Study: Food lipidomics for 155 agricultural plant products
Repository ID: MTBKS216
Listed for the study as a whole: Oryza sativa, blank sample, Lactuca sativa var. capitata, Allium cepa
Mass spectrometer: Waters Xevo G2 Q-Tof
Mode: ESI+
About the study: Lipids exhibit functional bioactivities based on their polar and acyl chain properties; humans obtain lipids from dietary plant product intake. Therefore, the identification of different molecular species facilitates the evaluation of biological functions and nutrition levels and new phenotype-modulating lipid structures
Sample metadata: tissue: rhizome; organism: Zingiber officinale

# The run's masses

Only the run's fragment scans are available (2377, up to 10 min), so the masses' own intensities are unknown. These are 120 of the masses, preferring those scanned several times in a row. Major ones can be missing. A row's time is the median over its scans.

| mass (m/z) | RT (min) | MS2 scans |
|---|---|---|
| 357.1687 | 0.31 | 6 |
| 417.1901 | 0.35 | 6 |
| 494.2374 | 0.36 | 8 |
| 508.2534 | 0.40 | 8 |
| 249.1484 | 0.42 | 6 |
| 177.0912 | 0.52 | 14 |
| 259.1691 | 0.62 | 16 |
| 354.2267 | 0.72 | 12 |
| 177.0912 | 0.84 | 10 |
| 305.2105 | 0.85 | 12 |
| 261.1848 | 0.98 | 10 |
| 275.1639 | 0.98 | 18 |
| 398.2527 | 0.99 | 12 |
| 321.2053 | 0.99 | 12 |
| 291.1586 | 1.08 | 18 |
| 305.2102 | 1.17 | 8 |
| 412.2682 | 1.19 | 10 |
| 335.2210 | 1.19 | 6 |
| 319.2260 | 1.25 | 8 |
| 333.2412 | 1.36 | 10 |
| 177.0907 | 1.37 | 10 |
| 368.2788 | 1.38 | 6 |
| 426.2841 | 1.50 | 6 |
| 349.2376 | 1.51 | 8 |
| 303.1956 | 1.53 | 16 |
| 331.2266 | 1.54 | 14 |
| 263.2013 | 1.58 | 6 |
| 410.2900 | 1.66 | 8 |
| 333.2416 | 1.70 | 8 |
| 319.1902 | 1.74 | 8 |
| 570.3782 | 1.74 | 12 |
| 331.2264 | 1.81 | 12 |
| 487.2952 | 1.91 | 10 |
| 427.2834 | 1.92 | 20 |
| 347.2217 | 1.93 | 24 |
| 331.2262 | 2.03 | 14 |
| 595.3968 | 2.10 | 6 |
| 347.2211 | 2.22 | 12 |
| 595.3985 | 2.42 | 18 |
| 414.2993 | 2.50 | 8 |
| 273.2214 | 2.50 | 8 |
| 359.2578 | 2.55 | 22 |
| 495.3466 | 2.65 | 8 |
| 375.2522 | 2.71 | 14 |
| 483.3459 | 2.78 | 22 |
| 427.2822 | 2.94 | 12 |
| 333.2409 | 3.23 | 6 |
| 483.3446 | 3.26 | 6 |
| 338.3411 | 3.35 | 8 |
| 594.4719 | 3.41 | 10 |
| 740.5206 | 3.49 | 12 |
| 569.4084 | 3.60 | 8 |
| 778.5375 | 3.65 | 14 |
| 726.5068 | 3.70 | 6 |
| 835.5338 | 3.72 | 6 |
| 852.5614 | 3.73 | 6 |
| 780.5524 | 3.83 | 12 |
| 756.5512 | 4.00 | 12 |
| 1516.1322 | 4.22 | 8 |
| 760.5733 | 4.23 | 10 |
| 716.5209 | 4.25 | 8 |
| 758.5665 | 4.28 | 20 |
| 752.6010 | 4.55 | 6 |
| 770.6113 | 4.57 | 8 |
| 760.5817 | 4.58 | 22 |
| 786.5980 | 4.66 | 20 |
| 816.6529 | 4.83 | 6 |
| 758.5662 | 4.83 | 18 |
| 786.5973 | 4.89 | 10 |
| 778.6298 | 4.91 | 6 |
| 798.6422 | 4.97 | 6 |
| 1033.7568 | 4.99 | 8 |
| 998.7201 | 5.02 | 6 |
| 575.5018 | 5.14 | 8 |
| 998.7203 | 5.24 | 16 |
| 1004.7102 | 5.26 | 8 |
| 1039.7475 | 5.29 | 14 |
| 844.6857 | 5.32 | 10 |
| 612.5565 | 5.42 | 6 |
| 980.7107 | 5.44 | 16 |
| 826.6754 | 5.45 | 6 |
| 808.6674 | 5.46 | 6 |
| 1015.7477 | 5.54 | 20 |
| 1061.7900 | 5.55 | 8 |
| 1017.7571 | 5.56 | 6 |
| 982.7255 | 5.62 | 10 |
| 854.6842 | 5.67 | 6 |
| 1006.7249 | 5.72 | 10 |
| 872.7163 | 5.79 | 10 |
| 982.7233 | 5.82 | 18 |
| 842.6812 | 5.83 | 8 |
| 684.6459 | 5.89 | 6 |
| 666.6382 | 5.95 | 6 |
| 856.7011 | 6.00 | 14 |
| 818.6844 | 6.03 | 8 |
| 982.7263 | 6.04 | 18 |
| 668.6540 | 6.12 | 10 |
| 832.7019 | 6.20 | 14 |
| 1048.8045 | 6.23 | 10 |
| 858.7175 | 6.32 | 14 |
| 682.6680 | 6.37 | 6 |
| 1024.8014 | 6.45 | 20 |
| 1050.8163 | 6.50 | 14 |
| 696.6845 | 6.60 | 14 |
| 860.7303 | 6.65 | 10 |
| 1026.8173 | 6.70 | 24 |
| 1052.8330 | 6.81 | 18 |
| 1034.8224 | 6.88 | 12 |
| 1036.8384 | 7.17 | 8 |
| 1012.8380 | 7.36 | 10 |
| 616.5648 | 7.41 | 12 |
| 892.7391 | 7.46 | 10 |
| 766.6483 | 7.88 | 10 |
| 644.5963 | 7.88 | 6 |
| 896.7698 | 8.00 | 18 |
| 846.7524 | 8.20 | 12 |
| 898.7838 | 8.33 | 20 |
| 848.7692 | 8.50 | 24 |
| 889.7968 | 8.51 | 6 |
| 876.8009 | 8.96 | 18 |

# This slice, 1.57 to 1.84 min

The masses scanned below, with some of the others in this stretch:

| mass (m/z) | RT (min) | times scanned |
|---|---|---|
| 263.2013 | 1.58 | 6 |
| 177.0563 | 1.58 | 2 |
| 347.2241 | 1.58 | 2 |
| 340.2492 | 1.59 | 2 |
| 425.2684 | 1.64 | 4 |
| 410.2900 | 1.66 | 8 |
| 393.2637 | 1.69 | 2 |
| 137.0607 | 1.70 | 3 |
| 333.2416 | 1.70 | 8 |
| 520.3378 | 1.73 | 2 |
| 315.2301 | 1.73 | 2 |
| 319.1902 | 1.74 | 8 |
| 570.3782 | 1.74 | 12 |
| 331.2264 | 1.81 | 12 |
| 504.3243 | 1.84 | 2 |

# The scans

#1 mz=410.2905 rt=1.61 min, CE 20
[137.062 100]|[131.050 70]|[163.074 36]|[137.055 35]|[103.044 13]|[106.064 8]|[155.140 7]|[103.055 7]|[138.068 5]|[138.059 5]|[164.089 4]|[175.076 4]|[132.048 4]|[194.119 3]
Tentative composition C23H40NO5+. A better scan would help confirm this. Some main peaks are unassigned, so the spectrum may be mixed.

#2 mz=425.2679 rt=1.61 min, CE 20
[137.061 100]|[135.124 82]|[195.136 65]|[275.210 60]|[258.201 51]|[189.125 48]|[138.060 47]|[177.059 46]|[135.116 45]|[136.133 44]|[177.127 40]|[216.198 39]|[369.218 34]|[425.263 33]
Unknown.

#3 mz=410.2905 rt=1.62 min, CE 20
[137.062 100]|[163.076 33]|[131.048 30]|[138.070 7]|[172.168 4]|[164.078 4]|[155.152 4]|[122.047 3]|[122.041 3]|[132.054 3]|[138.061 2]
Tentative composition C23H40NO5+. A better scan would help confirm this. Some main peaks are unassigned, so the spectrum may be mixed.

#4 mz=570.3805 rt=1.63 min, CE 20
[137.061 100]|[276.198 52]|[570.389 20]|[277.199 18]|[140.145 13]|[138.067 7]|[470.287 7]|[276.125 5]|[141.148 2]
Tentative formulas, best first: C34H52NO6+, score 0.70. Assuming C34H52NO6+: assigned product ions: 470.287 C28H40NO5+, 276.198 C17H26NO2+, 276.125 C15H18NO4+, 140.145 C9H18N+, 137.061 C8H9O2+.

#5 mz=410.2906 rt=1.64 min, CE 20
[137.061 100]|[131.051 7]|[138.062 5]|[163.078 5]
Ion C23H40NO5+, likely [M+NH4]+ of C23H36O5; structure open.
Assigned peaks: 131.051 = C9H7O+; 137.061 = C8H9O2+

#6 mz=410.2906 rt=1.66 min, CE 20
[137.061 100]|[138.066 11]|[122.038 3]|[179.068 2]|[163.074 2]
Ion C23H40NO5+, likely [M+NH4]+ of C23H36O5; structure open.
Assigned peaks: 137.061 = C8H9O2+

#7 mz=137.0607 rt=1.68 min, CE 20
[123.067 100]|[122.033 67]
Tentative composition C8H9O2+. Possibly formed in the source. Some main peaks are unassigned, so the spectrum may be mixed.

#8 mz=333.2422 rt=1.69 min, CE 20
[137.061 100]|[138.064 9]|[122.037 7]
Tentatively 10-Shogaol, CCCCCCCCCC=CC(=O)CCc1ccc(O)c(OC)c1 or a related isomer (C21H32O3, [M+H]+).
Assigned peaks: 137.061 = C8H9O2+
Chance of each structure for C21H32O3 [M+H]+: 10-Shogaol, CCCCCCCCCC=CC(=O)CCc1ccc(O)c(OC)c1: 0.22; 1-(4-hydroxy-3-methoxyphenyl)tetradec-3-en-5-one, CCCCCCCCCC(=O)C=CCCc1ccc(O)c(OC)c1: 0.09; none of these: 0.69

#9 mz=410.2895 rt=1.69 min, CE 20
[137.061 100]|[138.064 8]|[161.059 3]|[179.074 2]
Tentative composition C23H40NO5+.
Assigned peaks: 137.061 = C8H9O2+

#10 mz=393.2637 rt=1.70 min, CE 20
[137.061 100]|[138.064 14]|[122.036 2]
Comes out with scan 5, and together they fit one molecule, C23H36O5, as [M+NH4]+ there and [M+H]+ here. That would make the ion C23H37O5+.
Assigned peaks: 137.061 = C8H9O2+

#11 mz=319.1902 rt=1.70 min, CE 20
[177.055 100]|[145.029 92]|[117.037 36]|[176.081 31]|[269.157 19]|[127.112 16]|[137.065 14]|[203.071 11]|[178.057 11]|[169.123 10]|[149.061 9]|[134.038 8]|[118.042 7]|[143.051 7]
Tentatively CCCCCCCC(O)=CC(=O)C=Cc1ccc(O)c(OC)c1 or a related isomer (C19H26O4, [M+H]+).
Assigned peaks: 127.112 = C8H15O+; 145.029 = C9H5O2+; 149.061 = C9H9O2+; 169.123 = C10H17O2+; 177.055 = C10H9O3+; 203.071 = C12H11O3+
Chance of each structure for C19H26O4 [M+H]+: CCCCCCCC(O)=CC(=O)C=Cc1ccc(O)c(OC)c1: 0.44; none of these: 0.56

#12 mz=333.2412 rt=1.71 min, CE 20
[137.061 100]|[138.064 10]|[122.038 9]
Tentatively 10-Shogaol, CCCCCCCCCC=CC(=O)CCc1ccc(O)c(OC)c1 or a related isomer (C21H32O3, [M+H]+).
Assigned peaks: 137.061 = C8H9O2+
Chance of each structure for C21H32O3 [M+H]+: 10-Shogaol, CCCCCCCCCC=CC(=O)CCc1ccc(O)c(OC)c1: 0.22; 1-(4-hydroxy-3-methoxyphenyl)tetradec-3-en-5-one, CCCCCCCCCC(=O)C=CCCc1ccc(O)c(OC)c1: 0.09; none of these: 0.69

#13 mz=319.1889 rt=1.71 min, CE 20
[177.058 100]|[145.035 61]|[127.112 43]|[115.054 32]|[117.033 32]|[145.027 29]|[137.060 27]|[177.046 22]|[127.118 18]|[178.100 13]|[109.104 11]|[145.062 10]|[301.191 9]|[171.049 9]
Tentative composition C19H27O4+. Some main peaks are unassigned, so the spectrum may be mixed.

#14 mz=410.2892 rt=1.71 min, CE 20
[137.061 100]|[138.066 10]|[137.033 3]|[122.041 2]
Tentative composition C23H40NO5+.
Assigned peaks: 137.061 = C8H9O2+

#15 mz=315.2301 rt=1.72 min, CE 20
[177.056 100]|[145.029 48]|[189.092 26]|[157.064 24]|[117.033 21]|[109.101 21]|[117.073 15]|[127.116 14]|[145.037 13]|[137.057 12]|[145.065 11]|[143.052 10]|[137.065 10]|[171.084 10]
Composition C21H31O2+; not identified further. This ion alone may not settle the call. Some main peaks are unassigned, so the spectrum may be mixed.

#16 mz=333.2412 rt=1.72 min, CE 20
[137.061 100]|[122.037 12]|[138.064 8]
Tentatively 10-Shogaol, CCCCCCCCCC=CC(=O)CCc1ccc(O)c(OC)c1 or a related isomer (C21H32O3, [M+H]+).
Assigned peaks: 137.061 = C8H9O2+
Chance of each structure for C21H32O3 [M+H]+: 10-Shogaol, CCCCCCCCCC=CC(=O)CCc1ccc(O)c(OC)c1: 0.22; 1-(4-hydroxy-3-methoxyphenyl)tetradec-3-en-5-one, CCCCCCCCCC(=O)C=CCCc1ccc(O)c(OC)c1: 0.09; none of these: 0.69

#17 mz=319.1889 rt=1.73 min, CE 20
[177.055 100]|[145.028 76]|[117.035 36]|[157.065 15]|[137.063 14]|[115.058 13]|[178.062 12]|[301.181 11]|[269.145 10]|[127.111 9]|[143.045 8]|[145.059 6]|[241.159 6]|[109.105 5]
Ion C19H27O4+, likely [M+H]+ of C19H26O4; structure open.
Assigned peaks: 117.035 = C8H5O+; 127.111 = C8H15O+; 145.028 = C9H5O2+; 157.065 = C11H9O+; 177.055 = C10H9O3+; 241.159 = C17H21O+; 301.181 = C19H25O3+
Chance of each structure for C19H26O4 [M+H]+: CCCCCCCC(O)=CC(=O)C=Cc1ccc(O)c(OC)c1: 0.44; none of these: 0.56

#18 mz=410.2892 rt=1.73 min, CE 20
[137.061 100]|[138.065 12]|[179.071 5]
Tentative composition C23H40NO5+.
Assigned peaks: 137.061 = C8H9O2+; 179.071 = C10H11O3+

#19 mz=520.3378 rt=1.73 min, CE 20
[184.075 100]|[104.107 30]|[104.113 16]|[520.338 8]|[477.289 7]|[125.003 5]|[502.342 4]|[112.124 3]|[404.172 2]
Fragments are those of a lysophosphatidylcholine. Mass fits LPC 18:2, C26H50NO7P, as [M+H]+. Double-bond position and branching are not determined.
Assigned peaks: 104.107 = C5H14NO+; 520.338 = precursor

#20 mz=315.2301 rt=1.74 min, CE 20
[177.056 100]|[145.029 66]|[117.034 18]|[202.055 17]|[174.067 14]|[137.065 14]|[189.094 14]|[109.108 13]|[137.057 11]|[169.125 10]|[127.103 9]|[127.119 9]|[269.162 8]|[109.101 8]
Composition C21H31O2+; not identified further. This ion alone may not settle the call. Some main peaks are unassigned, so the spectrum may be mixed.

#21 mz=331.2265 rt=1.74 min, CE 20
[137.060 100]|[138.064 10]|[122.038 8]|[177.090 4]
Tentative composition C21H31O3+. A better scan would help confirm this.
Assigned peaks: 137.060 = C8H9O2+; 177.090 = C11H13O2+

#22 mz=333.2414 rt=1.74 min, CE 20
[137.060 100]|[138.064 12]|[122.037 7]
Tentatively 10-Shogaol, CCCCCCCCCC=CC(=O)CCc1ccc(O)c(OC)c1 or a related isomer (C21H32O3, [M+H]+).
Assigned peaks: 137.060 = C8H9O2+
Chance of each structure for C21H32O3 [M+H]+: 10-Shogaol, CCCCCCCCCC=CC(=O)CCc1ccc(O)c(OC)c1: 0.22; 1-(4-hydroxy-3-methoxyphenyl)tetradec-3-en-5-one, CCCCCCCCCC(=O)C=CCCc1ccc(O)c(OC)c1: 0.09; none of these: 0.69

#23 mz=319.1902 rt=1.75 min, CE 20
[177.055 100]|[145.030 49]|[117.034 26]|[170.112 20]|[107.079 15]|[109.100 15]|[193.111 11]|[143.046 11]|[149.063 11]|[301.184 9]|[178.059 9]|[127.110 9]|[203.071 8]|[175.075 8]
Tentative composition C19H27O4+. This spectrum alone may not be enough to confirm it.
Assigned peaks: 109.100 = C8H13+; 117.034 = C8H5O+; 145.030 = C9H5O2+; 175.075 = C11H11O2+; 177.055 = C10H9O3+; 203.071 = C12H11O3+

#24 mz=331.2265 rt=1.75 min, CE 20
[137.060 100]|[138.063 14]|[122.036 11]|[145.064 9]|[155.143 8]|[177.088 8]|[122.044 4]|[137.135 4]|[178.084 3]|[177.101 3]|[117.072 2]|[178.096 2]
Tentative composition C21H31O3+. A better scan would help confirm this.
Assigned peaks: 137.060 = C8H9O2+; 145.064 = C10H9O+; 155.143 = C10H19O+

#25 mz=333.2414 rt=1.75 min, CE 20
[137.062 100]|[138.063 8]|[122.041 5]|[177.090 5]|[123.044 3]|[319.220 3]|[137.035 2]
Composition C21H33O3+; not identified further. A better scan would help confirm this. Some main peaks are unassigned, so the spectrum may be mixed.

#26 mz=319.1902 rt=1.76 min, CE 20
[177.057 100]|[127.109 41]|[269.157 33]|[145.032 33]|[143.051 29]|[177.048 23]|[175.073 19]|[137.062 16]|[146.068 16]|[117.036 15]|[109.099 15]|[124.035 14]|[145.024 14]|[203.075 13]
Composition C19H27O4+; not identified further. A better scan would help confirm this. Some main peaks are unassigned, so the spectrum may be mixed.

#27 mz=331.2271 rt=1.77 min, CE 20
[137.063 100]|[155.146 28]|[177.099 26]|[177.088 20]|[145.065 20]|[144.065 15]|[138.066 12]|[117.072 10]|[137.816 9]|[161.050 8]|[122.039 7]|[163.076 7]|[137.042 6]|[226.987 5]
Tentative composition C21H31O3+. Some main peaks are unassigned, so the spectrum may be mixed.

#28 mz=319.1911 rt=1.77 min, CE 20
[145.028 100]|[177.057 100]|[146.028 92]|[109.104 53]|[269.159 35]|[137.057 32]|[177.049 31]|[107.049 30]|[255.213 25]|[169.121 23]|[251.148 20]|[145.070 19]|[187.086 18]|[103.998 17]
Composition C19H27O4+; not identified further. A better scan would help confirm this. Some main peaks are unassigned, so the spectrum may be mixed.

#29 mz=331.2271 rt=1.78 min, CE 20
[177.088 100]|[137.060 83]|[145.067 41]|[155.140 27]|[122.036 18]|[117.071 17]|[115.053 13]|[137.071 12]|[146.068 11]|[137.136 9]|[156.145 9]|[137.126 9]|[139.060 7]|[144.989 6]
Tentative composition C21H31O3+. A better scan would help confirm this. Some main peaks are unassigned, so the spectrum may be mixed.

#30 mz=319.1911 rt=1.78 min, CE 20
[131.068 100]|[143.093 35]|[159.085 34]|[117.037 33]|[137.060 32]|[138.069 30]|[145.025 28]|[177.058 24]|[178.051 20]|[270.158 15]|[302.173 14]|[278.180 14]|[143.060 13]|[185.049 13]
Composition C19H27O4+; not identified further. A better scan would help confirm this. Some main peaks are unassigned, so the spectrum may be mixed.

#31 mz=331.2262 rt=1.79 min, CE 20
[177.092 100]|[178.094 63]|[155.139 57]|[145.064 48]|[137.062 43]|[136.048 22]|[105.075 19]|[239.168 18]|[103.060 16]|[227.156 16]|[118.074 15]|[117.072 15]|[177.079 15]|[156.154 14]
Tentative composition C21H31O3+. Some main peaks are unassigned, so the spectrum may be mixed.

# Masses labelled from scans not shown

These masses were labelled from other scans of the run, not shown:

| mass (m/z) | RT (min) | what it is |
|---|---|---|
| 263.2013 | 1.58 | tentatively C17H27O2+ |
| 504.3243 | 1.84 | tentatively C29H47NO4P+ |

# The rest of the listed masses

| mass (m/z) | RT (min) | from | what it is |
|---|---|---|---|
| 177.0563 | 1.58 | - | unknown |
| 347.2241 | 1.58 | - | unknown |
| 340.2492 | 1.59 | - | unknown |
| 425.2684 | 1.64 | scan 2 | unknown |
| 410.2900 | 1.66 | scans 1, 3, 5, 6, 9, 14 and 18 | probably C23H36O5 [M+NH4]+ |
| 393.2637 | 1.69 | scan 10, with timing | probably [M+H]+ of the molecule that gives 410.2900 (C23H36O5) |
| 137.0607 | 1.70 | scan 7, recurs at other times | tentatively C8H9O2+ (the spectrum may be mixed) (perhaps background, or a peak's tail) |
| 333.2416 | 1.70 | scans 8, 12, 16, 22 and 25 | tentatively 10-Shogaol or an isomer, C21H32O3 [M+H]+ |
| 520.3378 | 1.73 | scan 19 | LPC 18:2, C26H50NO7P [M+H]+ |
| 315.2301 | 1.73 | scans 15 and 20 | probably C21H31O2+ (the spectrum may be mixed) |
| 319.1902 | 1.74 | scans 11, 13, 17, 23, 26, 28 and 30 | tentatively CCCCCCCC(O)=CC(=O)C=Cc1ccc(O)c(OC)c1 or an isomer, C19H26O4 [M+H]+ |
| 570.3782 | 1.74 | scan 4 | unknown |
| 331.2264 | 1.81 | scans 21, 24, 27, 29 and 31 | tentatively C21H31O3+ |

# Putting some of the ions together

- At 1.66 min, 2 masses probably come from one molecule, C23H36O5: 410.2900 [M+NH4]+ and 393.2637 [M+H]+.